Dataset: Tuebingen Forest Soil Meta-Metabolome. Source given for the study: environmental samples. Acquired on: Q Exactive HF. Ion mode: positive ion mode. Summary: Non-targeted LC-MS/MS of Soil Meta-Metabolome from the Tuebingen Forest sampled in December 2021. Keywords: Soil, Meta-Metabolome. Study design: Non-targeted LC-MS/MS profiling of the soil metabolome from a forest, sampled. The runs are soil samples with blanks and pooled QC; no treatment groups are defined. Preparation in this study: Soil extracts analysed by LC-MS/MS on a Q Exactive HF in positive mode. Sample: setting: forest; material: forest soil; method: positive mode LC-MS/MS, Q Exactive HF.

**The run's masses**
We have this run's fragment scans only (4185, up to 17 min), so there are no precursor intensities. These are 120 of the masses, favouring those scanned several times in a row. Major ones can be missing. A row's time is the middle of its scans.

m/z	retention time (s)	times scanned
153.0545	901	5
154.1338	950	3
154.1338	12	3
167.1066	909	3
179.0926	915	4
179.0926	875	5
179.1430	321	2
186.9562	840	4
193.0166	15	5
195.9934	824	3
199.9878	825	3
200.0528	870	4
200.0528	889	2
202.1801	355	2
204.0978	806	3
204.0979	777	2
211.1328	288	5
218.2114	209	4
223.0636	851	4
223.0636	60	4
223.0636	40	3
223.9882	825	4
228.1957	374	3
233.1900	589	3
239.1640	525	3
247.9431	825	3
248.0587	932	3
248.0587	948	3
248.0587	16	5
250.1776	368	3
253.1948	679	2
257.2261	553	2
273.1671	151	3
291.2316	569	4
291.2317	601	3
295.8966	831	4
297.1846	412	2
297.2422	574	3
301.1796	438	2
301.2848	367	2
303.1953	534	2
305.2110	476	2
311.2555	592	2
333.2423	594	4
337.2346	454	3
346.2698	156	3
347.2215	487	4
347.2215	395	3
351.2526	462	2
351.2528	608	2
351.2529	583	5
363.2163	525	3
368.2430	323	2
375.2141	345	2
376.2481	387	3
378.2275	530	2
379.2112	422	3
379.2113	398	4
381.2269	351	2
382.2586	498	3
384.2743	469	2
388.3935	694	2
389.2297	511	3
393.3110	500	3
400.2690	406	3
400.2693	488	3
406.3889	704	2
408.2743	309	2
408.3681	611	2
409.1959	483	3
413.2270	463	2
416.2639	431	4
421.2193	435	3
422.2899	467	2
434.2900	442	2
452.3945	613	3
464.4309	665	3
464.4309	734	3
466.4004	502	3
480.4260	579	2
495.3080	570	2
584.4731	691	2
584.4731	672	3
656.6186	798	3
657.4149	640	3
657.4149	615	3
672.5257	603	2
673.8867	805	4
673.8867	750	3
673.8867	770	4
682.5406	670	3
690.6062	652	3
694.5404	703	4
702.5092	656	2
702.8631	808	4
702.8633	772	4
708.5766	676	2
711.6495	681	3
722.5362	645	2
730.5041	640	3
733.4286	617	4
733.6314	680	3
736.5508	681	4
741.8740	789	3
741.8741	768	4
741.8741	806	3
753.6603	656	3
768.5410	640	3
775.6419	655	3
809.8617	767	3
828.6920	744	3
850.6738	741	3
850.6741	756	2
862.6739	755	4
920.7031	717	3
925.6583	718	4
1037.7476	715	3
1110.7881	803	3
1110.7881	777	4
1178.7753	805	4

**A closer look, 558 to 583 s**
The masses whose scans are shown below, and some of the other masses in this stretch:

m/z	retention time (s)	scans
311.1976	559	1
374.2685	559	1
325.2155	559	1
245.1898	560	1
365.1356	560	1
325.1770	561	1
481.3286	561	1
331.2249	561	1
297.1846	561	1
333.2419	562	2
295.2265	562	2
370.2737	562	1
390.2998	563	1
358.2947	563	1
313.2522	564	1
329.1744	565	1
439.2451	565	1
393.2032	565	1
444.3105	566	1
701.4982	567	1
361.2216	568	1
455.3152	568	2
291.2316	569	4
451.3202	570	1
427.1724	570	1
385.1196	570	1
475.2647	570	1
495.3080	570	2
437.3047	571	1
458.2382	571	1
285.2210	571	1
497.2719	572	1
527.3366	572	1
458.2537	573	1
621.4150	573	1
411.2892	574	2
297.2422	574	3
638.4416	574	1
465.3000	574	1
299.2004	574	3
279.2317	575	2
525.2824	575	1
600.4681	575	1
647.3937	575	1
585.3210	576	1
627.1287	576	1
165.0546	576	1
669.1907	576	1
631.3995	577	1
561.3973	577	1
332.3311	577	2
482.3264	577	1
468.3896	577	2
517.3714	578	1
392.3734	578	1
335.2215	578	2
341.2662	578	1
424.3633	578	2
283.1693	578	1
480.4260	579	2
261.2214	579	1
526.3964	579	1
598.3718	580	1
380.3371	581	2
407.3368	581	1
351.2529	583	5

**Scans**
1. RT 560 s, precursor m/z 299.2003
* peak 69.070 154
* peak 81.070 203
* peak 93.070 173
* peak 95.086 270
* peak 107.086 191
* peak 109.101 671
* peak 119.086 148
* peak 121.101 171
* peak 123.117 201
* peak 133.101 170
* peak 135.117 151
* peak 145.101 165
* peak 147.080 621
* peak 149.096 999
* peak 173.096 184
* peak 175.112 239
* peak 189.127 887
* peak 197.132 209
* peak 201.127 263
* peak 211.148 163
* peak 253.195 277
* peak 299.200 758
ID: Ion formula C20H27O2+; adduct and structure open. Class: Prenol lipids.
Fragment ions:
- 299.200 = C20H27O2+ (precursor)
- 253.195 = C19H25+ loss of CH2O2
- 211.148 = C16H19+ loss of C4H8O2
- 201.127 = C14H17O+ loss of C6H10O
- 197.132 = C15H17+ loss of C5H10O2
- 189.127 = C13H17O+ loss of C7H10O
- 175.112 = C12H15O+ loss of C8H12O
- 173.096 = C12H13O+ loss of C8H14O
- 149.096 = C10H13O+ loss of C10H14O
- 147.080 = C10H11O+ loss of C10H16O
- 145.101 = C11H13+ loss of C9H14O2
- 135.117 = C10H15+ loss of C10H12O2
- 123.117 = C9H15+ loss of C11H12O2
- 119.086 = C9H11+ loss of C11H16O2
- 109.101 = C8H13+ loss of C12H14O2
- 107.086 = C8H11+ loss of C12H16O2
- 95.086 = C7H11+
- 93.070 = C7H9+
- 81.070 = C6H9+
- 69.070 = C5H9+

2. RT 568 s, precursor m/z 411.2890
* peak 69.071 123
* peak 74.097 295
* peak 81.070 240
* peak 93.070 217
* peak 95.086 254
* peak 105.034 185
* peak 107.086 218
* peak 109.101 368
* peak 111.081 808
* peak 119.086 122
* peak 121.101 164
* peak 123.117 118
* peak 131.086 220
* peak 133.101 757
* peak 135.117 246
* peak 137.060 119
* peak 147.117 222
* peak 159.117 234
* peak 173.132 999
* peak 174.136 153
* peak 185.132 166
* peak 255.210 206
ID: Likely formula C27H38O3 ([M+H]+, ion C27H39O3+).
Fragment ions:
- 255.210 = C19H27+ loss of C8H12O3
- 185.132 = C14H17+
- 173.132 = C13H17+
- 159.117 = C12H15+
- 147.117 = C11H15+
- 137.060 = C8H9O2+
- 135.117 = C10H15+
- 131.086 = C10H11+
- 123.117 = C9H15+
- 119.086 = C9H11+
- 111.081 = C7H11O+
- 109.101 = C8H13+
- 107.086 = C8H11+
- 105.034 = C7H5O+
- 95.086 = C7H11+
- 93.070 = C7H9+
- 81.070 = C6H9+
- 69.071 = C5H9+

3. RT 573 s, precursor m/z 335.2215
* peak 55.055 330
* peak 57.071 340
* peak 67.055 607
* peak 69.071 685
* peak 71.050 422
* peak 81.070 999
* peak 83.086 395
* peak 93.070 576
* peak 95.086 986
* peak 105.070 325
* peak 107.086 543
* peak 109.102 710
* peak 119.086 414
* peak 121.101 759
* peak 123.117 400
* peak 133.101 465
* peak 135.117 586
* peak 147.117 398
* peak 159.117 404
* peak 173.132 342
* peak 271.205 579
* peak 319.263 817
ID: Likely formula C20H30O4 ([M+H]+, ion C20H31O4+).
Fragment ions:
- 271.205 = C19H27O+ loss of CH2O2 + H2O
- 173.132 = C13H17+ loss of C7H14O4
- 159.117 = C12H15+ loss of C8H16O4
- 147.117 = C11H15+ loss of C9H16O4
- 135.117 = C10H15+
- 123.117 = C9H15+
- 119.086 = C9H11+
- 109.102 = C8H13+
- 107.086 = C8H11+
- 105.070 = C8H9+
- 95.086 = C7H11+
- 93.070 = C7H9+
- 83.086 = C6H11+
- 81.070 = C6H9+
- 71.050 = C4H7O+
- 69.071 = C5H9+
- 67.055 = C5H7+
- 57.071 = C4H9+
- 55.055 = C4H7+

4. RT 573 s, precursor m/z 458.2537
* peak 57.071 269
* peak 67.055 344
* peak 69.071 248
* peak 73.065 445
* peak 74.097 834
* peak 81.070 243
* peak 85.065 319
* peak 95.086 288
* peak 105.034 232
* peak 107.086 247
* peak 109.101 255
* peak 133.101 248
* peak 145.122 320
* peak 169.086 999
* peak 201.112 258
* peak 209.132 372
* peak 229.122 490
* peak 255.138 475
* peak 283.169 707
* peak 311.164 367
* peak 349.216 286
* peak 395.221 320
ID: Best ion formula, uncertain: C26H36NO6+.
Fragment ions:
- 395.221 = C25H31O4+ loss of CH5NO2
- 349.216 = C24H29O2+ loss of C2H7NO4
- 311.164 = C20H23O3+ loss of C6H13NO3
- 283.169 = C19H23O2+ loss of C7H13NO4
- 255.138 = C17H19O2+
- 229.122 = C15H17O2+
- 209.132 = C16H17+
- 201.112 = C10H17O4+
- 169.086 = C9H13O3+
- 145.122 = C8H17O2+
- 109.101 = C8H13+
- 107.086 = C8H11+
- 105.034 = C7H5O+
- 95.086 = C7H11+
- 85.065 = C5H9O+
- 81.070 = C6H9+
- 73.065 = C4H9O+
- 69.071 = C5H9+
- 67.055 = C5H7+
- 57.071 = C4H9+

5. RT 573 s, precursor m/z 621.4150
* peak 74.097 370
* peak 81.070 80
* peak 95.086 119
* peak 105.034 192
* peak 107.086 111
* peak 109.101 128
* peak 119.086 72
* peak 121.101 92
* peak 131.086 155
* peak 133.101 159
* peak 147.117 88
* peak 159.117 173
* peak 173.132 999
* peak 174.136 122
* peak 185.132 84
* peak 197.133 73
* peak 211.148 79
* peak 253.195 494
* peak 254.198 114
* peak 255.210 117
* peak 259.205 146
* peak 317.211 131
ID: Fragments with one fitting formula: 173.132 C13H17+, 159.117 C12H15+, 147.117 C11H15+, 131.086 C10H11+, 119.086 C9H11+, 109.101 C8H13+, 107.086 C8H11+, 95.086 C7H11+, 81.070 C6H9+. No formula scored well. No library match.

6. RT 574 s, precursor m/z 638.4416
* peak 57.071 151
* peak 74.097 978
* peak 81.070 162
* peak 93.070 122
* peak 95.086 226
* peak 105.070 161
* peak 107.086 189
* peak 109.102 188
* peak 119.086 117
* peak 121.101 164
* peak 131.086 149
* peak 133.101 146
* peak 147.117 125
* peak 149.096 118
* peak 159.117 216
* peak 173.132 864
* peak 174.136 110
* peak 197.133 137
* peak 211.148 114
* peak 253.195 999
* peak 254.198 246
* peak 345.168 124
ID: Fragments with one fitting formula: 173.132 C13H17+, 159.117 C12H15+, 149.096 C10H13O+, 147.117 C11H15+, 131.086 C10H11+, 119.086 C9H11+, 109.102 C8H13+, 107.086 C8H11+, 105.070 C8H9+, 95.086 C7H11+, 93.070 C7H9+, 81.070 C6H9+. No formula scored well. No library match.

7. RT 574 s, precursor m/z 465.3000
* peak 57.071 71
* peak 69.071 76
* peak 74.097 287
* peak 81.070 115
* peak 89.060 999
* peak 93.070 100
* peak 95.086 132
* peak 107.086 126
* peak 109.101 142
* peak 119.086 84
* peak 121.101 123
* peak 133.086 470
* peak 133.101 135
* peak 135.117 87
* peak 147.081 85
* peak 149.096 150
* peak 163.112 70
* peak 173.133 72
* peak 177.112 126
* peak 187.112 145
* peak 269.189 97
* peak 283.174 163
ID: Best ion formula, uncertain: C30H41O4+.
Fragment ions:
- 187.112 = C13H15O+
- 173.133 = C13H17+
- 163.112 = C11H15O+
- 149.096 = C10H13O+
- 147.081 = C10H11O+
- 135.117 = C10H15+
- 119.086 = C9H11+
- 109.101 = C8H13+
- 107.086 = C8H11+
- 95.086 = C7H11+
- 93.070 = C7H9+
- 81.070 = C6H9+
- 69.071 = C5H9+
- 57.071 = C4H9+

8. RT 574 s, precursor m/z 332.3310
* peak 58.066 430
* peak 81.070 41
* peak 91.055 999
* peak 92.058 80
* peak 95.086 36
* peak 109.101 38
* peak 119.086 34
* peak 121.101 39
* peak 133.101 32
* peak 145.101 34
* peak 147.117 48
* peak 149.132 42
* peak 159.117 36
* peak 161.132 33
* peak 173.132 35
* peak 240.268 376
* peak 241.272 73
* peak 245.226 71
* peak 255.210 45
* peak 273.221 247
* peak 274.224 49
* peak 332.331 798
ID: [M]+ of C23H42N: Benzyl-dimethyl-tetradecylammonium, CCCCCCCCCCCCCC[N+](C)(C)Cc1ccccc1, or an isomer much like it. Class: Benzene and substituted derivatives.
Fragment ions:
- 332.331 = C23H42N+ (precursor)
- 245.226 = C18H29+ loss of C5H13N
- 240.268 = C16H34N+ loss of C7H8
- 149.132 = C11H17+ loss of C12H25N
- 147.117 = C11H15+ loss of C12H27N
- 91.055 = C7H7+
- 81.070 = C6H9+
- 58.066 = C3H8N+

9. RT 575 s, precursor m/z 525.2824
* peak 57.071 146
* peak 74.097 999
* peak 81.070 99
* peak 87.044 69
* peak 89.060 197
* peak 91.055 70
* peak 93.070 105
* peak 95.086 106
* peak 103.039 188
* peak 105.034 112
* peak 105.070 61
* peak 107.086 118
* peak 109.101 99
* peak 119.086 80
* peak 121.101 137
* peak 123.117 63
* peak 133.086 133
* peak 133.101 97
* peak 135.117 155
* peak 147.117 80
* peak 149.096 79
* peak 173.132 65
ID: Best ion formula, uncertain: C29H42NaO7+. Another ion of the same compound would help confirm this.
Fragment ions:
- 173.132 = C13H17+
- 149.096 = C10H13O+
- 147.117 = C11H15+
- 135.117 = C10H15+
- 123.117 = C9H15+
- 119.086 = C9H11+
- 109.101 = C8H13+
- 107.086 = C8H11+
- 105.070 = C8H9+
- 105.034 = C7H5O+
- 103.039 = C4H7O3+
- 95.086 = C7H11+
- 93.070 = C7H9+
- 91.055 = C7H7+
- 87.044 = C4H7O2+
- 81.070 = C6H9+
- 57.071 = C4H9+

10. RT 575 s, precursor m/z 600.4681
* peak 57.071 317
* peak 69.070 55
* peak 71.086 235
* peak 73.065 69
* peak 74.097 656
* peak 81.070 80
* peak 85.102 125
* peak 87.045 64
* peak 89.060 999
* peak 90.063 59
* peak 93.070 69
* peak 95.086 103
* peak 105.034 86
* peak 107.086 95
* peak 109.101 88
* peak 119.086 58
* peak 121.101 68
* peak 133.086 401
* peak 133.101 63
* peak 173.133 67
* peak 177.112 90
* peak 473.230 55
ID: Ion formula C30H66NO10+; adduct and structure open.
Fragment ions:
- 177.112 = C8H17O4+
- 173.133 = C13H17+
- 119.086 = C9H11+
- 109.101 = C8H13+
- 107.086 = C8H11+
- 105.034 = C7H5O+
- 95.086 = C7H11+
- 93.070 = C7H9+
- 89.060 = C4H9O2+
- 87.045 = C4H7O2+
- 85.102 = C6H13+
- 81.070 = C6H9+
- 73.065 = C4H9O+
- 71.086 = C5H11+
- 69.070 = C5H9+
- 57.071 = C4H9+

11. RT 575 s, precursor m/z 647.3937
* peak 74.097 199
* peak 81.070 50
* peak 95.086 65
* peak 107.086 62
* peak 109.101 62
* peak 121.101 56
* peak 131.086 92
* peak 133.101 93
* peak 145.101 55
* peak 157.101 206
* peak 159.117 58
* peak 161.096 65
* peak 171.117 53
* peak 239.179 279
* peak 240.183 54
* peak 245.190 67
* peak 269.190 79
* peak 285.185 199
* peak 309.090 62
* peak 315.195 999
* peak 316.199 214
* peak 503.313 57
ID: Best ion formula, uncertain: C40H55O7+. Another ion of the same compound would help confirm this.
Fragment ions:
- 315.195 = C20H27O3+
- 285.185 = C19H25O2+
- 269.190 = C19H25O+
- 245.190 = C17H25O+
- 239.179 = C18H23+
- 171.117 = C13H15+
- 161.096 = C11H13O+
- 159.117 = C12H15+
- 157.101 = C12H13+
- 145.101 = C11H13+
- 131.086 = C10H11+
- 109.101 = C8H13+
- 107.086 = C8H11+
- 95.086 = C7H11+
- 81.070 = C6H9+

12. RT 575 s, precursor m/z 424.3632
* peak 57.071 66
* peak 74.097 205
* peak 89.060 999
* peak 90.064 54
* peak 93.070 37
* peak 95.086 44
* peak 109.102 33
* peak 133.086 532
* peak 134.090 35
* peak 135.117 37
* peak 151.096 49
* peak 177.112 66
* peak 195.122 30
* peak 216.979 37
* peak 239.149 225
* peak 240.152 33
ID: Ion formula C22H50NO6+; adduct and structure open. Class: Organooxygen compounds.
Fragment ions:
- 239.149 = C10H23O6+ loss of C12H27N
- 151.096 = C6H15O4+
- 95.086 = C7H11+
- 57.071 = C4H9+

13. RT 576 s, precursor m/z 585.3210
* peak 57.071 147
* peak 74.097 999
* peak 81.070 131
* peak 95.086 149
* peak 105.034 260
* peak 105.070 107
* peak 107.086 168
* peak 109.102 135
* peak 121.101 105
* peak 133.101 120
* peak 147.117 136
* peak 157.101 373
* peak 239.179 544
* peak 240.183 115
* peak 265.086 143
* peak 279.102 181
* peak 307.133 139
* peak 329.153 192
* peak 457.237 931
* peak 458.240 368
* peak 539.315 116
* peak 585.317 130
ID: Fragments with one fitting formula: 157.101 C12H13+, 147.117 C11H15+, 109.102 C8H13+, 107.086 C8H11+, 105.070 C8H9+, 95.086 C7H11+, 81.070 C6H9+. No formula scored well. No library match.

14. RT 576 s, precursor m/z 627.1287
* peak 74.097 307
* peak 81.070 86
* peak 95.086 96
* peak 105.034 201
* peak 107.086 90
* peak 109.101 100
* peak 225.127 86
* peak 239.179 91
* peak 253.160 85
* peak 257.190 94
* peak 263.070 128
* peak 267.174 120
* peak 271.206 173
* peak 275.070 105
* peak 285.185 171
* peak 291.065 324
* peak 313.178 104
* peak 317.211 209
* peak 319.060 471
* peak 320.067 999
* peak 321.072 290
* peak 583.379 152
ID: Fragments with one fitting formula: 109.101 C8H13+, 107.086 C8H11+, 95.086 C7H11+, 74.097 C4H12N+. No formula scored well. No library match.

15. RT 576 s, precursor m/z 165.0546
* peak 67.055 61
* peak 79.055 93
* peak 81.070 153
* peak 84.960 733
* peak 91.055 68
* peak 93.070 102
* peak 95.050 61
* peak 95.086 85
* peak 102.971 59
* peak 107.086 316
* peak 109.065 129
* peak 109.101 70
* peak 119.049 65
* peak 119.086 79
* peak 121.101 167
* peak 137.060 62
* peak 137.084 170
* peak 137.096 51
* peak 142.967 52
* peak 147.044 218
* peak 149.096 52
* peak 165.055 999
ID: Best ion formula, uncertain: C9H9O3+.

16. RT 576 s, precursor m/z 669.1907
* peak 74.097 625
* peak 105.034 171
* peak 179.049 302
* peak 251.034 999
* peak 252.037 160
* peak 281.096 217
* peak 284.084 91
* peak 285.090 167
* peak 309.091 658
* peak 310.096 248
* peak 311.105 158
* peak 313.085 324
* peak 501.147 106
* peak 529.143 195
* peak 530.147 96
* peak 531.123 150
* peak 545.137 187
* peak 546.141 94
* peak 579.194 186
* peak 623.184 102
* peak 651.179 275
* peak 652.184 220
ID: No formula scored well. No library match.

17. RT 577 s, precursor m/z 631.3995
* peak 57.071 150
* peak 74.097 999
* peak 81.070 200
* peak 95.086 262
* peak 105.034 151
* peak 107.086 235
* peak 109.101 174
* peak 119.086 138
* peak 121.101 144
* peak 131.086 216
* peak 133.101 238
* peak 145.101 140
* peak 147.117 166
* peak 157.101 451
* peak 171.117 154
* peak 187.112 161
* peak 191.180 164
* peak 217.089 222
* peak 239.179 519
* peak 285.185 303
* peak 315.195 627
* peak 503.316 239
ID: Best ion formula, uncertain: C40H55O6+. Another ion of the same compound would help confirm this.
Fragment ions:
- 503.316 = C33H43O4+ loss of C7H12O2
- 315.195 = C20H27O3+
- 285.185 = C19H25O2+
- 239.179 = C18H23+
- 191.180 = C14H23+
- 187.112 = C13H15O+
- 171.117 = C13H15+
- 157.101 = C12H13+
- 147.117 = C11H15+
- 145.101 = C11H13+
- 131.086 = C10H11+
- 119.086 = C9H11+
- 109.101 = C8H13+
- 107.086 = C8H11+
- 105.034 = C7H5O+
- 95.086 = C7H11+
- 81.070 = C6H9+
- 57.071 = C4H9+

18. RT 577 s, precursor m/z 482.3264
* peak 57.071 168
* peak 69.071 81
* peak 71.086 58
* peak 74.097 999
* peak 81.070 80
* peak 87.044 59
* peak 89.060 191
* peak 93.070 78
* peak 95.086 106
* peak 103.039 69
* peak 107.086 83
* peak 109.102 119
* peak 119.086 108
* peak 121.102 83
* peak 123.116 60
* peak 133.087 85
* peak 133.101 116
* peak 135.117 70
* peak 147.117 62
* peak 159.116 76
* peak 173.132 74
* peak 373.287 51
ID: Best ion formula, uncertain: C30H44NO4+.
Fragment ions:
- 173.132 = C13H17+
- 159.116 = C12H15+
- 147.117 = C11H15+
- 135.117 = C10H15+
- 123.116 = C9H15+
- 119.086 = C9H11+
- 109.102 = C8H13+
- 107.086 = C8H11+
- 103.039 = C4H7O3+
- 95.086 = C7H11+
- 93.070 = C7H9+
- 87.044 = C4H7O2+
- 81.070 = C6H9+
- 71.086 = C5H11+
- 69.071 = C5H9+
- 57.071 = C4H9+

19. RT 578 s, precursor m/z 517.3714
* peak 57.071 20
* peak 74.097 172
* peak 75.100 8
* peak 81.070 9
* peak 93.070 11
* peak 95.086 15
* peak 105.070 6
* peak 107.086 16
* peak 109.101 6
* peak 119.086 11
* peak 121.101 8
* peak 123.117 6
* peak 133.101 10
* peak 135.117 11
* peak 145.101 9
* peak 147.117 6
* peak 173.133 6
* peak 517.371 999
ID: Best ion formula, uncertain: C26H54NaO8+. Another ion of the same compound would help confirm this.

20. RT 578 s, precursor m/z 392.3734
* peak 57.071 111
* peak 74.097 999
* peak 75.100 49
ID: Best ion formula, uncertain: C22H50NO4+.
Fragment ions:
- 57.071 = C4H9+

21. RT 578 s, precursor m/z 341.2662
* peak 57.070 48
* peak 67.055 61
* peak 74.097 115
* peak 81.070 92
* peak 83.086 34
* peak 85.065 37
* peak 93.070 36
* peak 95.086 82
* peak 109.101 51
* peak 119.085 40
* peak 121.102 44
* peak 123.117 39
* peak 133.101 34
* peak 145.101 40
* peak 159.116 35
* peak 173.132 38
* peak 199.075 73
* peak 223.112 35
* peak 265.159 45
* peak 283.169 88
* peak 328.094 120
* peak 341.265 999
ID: Best ion formula, uncertain: C18H38NaO4+. Another ion of the same compound would help confirm this.

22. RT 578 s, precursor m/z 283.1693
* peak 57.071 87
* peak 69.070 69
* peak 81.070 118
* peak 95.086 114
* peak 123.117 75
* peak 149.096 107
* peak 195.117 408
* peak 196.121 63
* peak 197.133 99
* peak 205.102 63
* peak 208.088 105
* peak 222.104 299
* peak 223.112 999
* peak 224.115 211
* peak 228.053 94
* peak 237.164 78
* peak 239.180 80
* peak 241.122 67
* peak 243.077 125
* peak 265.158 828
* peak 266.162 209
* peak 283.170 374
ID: Ion formula C19H23O2+; adduct and structure open.
Fragment ions:
- 283.170 = C19H23O2+ (precursor)
- 265.158 = C19H21O+ loss of H2O
- 241.122 = C16H17O2+ loss of C3H6
- 239.180 = C18H23+ loss of CO2
- 237.164 = C18H21+ loss of CH2O2
- 223.112 = C16H15O+ loss of C3H8O
- 222.104 = C16H14O+•
- 208.088 = C15H12O+•
- 205.102 = C16H13+
- 197.133 = C15H17+ loss of C4H6O2
- 195.117 = C15H15+ loss of C4H8O2
- 149.096 = C10H13O+ loss of C9H10O
- 123.117 = C9H15+ loss of C10H8O2
- 95.086 = C7H11+ loss of C12H12O2
- 81.070 = C6H9+
- 69.070 = C5H9+
- 57.071 = C4H9+

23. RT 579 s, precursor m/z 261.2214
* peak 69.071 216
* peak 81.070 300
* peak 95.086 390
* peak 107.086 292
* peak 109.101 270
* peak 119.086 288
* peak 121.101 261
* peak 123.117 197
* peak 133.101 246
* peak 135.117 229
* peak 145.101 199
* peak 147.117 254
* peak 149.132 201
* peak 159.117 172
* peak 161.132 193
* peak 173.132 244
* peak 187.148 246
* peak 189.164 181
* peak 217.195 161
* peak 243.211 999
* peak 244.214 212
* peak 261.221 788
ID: Ion formula C18H29O+; adduct and structure open. Class: Fatty Acyls.
Fragment ions:
- 261.221 = C18H29O+ (precursor)
- 243.211 = C18H27+ loss of H2O
- 217.195 = C16H25+ loss of C2H4O
- 189.164 = C14H21+ loss of C4H8O
- 187.148 = C14H19+ loss of C4H10O
- 173.132 = C13H17+ loss of C5H12O
- 161.132 = C12H17+ loss of C6H12O
- 159.117 = C12H15+ loss of C6H14O
- 149.132 = C11H17+ loss of C7H12O
- 147.117 = C11H15+ loss of C7H14O
- 145.101 = C11H13+ loss of C7H16O
- 135.117 = C10H15+ loss of C8H14O
- 123.117 = C9H15+ loss of C9H14O
- 119.086 = C9H11+ loss of C9H18O
- 109.101 = C8H13+ loss of C10H16O
- 107.086 = C8H11+ loss of C10H18O
- 95.086 = C7H11+ loss of C11H18O
- 81.070 = C6H9+ loss of C12H20O
- 69.071 = C5H9+ loss of C13H20O

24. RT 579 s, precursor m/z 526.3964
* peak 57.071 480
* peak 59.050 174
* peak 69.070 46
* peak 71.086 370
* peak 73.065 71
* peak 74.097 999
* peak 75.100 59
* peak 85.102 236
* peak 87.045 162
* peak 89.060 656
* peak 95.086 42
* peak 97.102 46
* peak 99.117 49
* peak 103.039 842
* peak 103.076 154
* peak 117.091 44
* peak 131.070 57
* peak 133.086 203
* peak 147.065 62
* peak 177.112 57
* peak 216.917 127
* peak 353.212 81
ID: Ion formula C26H56NO9+; adduct and structure open. Class: Carboxylic acids and derivatives.
Fragment ions:
- 177.112 = C8H17O4+
- 147.065 = C6H11O4+
- 131.070 = C6H11O3+
- 117.091 = C6H13O2+
- 103.076 = C5H11O2+
- 103.039 = C4H7O3+
- 99.117 = C7H15+
- 97.102 = C7H13+
- 95.086 = C7H11+
- 89.060 = C4H9O2+
- 87.045 = C4H7O2+
- 85.102 = C6H13+
- 73.065 = C4H9O+
- 71.086 = C5H11+
- 69.070 = C5H9+
- 59.050 = C3H7O+
- 57.071 = C4H9+

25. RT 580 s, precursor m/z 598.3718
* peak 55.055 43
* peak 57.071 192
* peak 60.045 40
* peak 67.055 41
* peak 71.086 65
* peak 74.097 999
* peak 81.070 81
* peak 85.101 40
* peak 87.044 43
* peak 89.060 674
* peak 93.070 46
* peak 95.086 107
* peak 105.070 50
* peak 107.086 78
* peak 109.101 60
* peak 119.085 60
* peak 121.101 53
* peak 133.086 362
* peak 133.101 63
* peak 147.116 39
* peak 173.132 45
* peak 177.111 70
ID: Fragments with one fitting formula: 119.085 C9H11+, 109.101 C8H13+, 107.086 C8H11+, 105.070 C8H9+, 89.060 C4H9O2+, 81.070 C6H9+, 71.086 C5H11+. Possible markers: 89.060 (polyethylene glycol unit). No formula scored well. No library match.

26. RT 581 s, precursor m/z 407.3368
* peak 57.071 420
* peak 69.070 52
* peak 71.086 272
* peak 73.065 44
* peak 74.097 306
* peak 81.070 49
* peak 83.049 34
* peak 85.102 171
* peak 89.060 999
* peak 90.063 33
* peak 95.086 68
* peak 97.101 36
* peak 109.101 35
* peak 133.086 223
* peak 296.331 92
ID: Likely Laureth-5, CCCCCCCCCCCCOCCOCCOCCOCCOCCO or a close isomer (C22H46O6, [M+H]+). Class: Organooxygen compounds.
Fragment ions:
- 95.086 = C7H11+
- 85.102 = C6H13+
- 81.070 = C6H9+
- 73.065 = C4H9O+
- 71.086 = C5H11+
- 69.070 = C5H9+
- 57.071 = C4H9+

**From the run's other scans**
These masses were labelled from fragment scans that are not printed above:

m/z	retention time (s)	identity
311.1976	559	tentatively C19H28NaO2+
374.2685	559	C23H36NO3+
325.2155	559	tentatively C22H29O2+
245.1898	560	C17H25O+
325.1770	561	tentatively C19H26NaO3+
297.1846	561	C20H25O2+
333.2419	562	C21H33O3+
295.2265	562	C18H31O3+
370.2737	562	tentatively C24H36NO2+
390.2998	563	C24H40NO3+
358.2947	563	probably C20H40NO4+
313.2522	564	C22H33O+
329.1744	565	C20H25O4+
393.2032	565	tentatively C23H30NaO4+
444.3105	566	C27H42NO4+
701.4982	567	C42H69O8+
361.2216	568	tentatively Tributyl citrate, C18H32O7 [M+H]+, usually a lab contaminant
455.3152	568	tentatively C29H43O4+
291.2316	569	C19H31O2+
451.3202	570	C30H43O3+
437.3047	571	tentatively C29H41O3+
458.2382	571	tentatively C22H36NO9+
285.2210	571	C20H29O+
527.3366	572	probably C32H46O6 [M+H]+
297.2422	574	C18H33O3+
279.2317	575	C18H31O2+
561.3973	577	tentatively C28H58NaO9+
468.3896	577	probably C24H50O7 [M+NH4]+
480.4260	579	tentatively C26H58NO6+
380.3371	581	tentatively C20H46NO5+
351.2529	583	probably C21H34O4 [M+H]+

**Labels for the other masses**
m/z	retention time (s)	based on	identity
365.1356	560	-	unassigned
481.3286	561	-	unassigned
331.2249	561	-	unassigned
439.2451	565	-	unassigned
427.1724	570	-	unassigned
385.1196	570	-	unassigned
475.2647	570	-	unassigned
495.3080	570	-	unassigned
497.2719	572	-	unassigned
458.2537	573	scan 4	tentatively C26H36NO6+
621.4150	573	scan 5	unassigned
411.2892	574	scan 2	probably C27H38O3 [M+H]+
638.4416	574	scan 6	unassigned
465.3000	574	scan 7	tentatively C30H41O4+
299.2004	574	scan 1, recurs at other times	C20H27O2+ (perhaps background, or a peak's tail)
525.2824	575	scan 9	tentatively C29H42NaO7+
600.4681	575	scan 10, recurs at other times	C30H66NO10+ (perhaps background, or a peak's tail)
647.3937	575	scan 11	tentatively C40H55O7+
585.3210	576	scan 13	unassigned
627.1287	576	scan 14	unassigned
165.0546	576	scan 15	tentatively C9H9O3+
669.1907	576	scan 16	unassigned
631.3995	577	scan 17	tentatively C40H55O6+
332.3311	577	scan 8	Benzyl-dimethyl-tetradecylammonium or an isomer, C23H42N [M]+, usually a lab contaminant
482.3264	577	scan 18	tentatively C30H44NO4+
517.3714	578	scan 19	tentatively C26H54NaO8+
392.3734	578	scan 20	tentatively C22H50NO4+
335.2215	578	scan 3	probably C20H30O4 [M+H]+
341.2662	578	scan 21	tentatively C18H38NaO4+
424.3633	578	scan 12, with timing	probably [M+NH4]+ of the molecule that gives 407.3368 (likely Laureth-5 or an isomer), usually a lab contaminant
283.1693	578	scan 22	C19H23O2+
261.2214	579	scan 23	C18H29O+
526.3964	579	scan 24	C26H56NO9+
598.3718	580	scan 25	unassigned
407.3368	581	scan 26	likely Laureth-5 or an isomer, C22H46O6 [M+H]+, usually a lab contaminant

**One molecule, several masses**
- At 581 s, 2 masses probably come from one molecule, likely Laureth-5 or an isomer (C22H46O6), usually a lab contaminant: 407.3368 [M+H]+ and 424.3633 [M+NH4]+.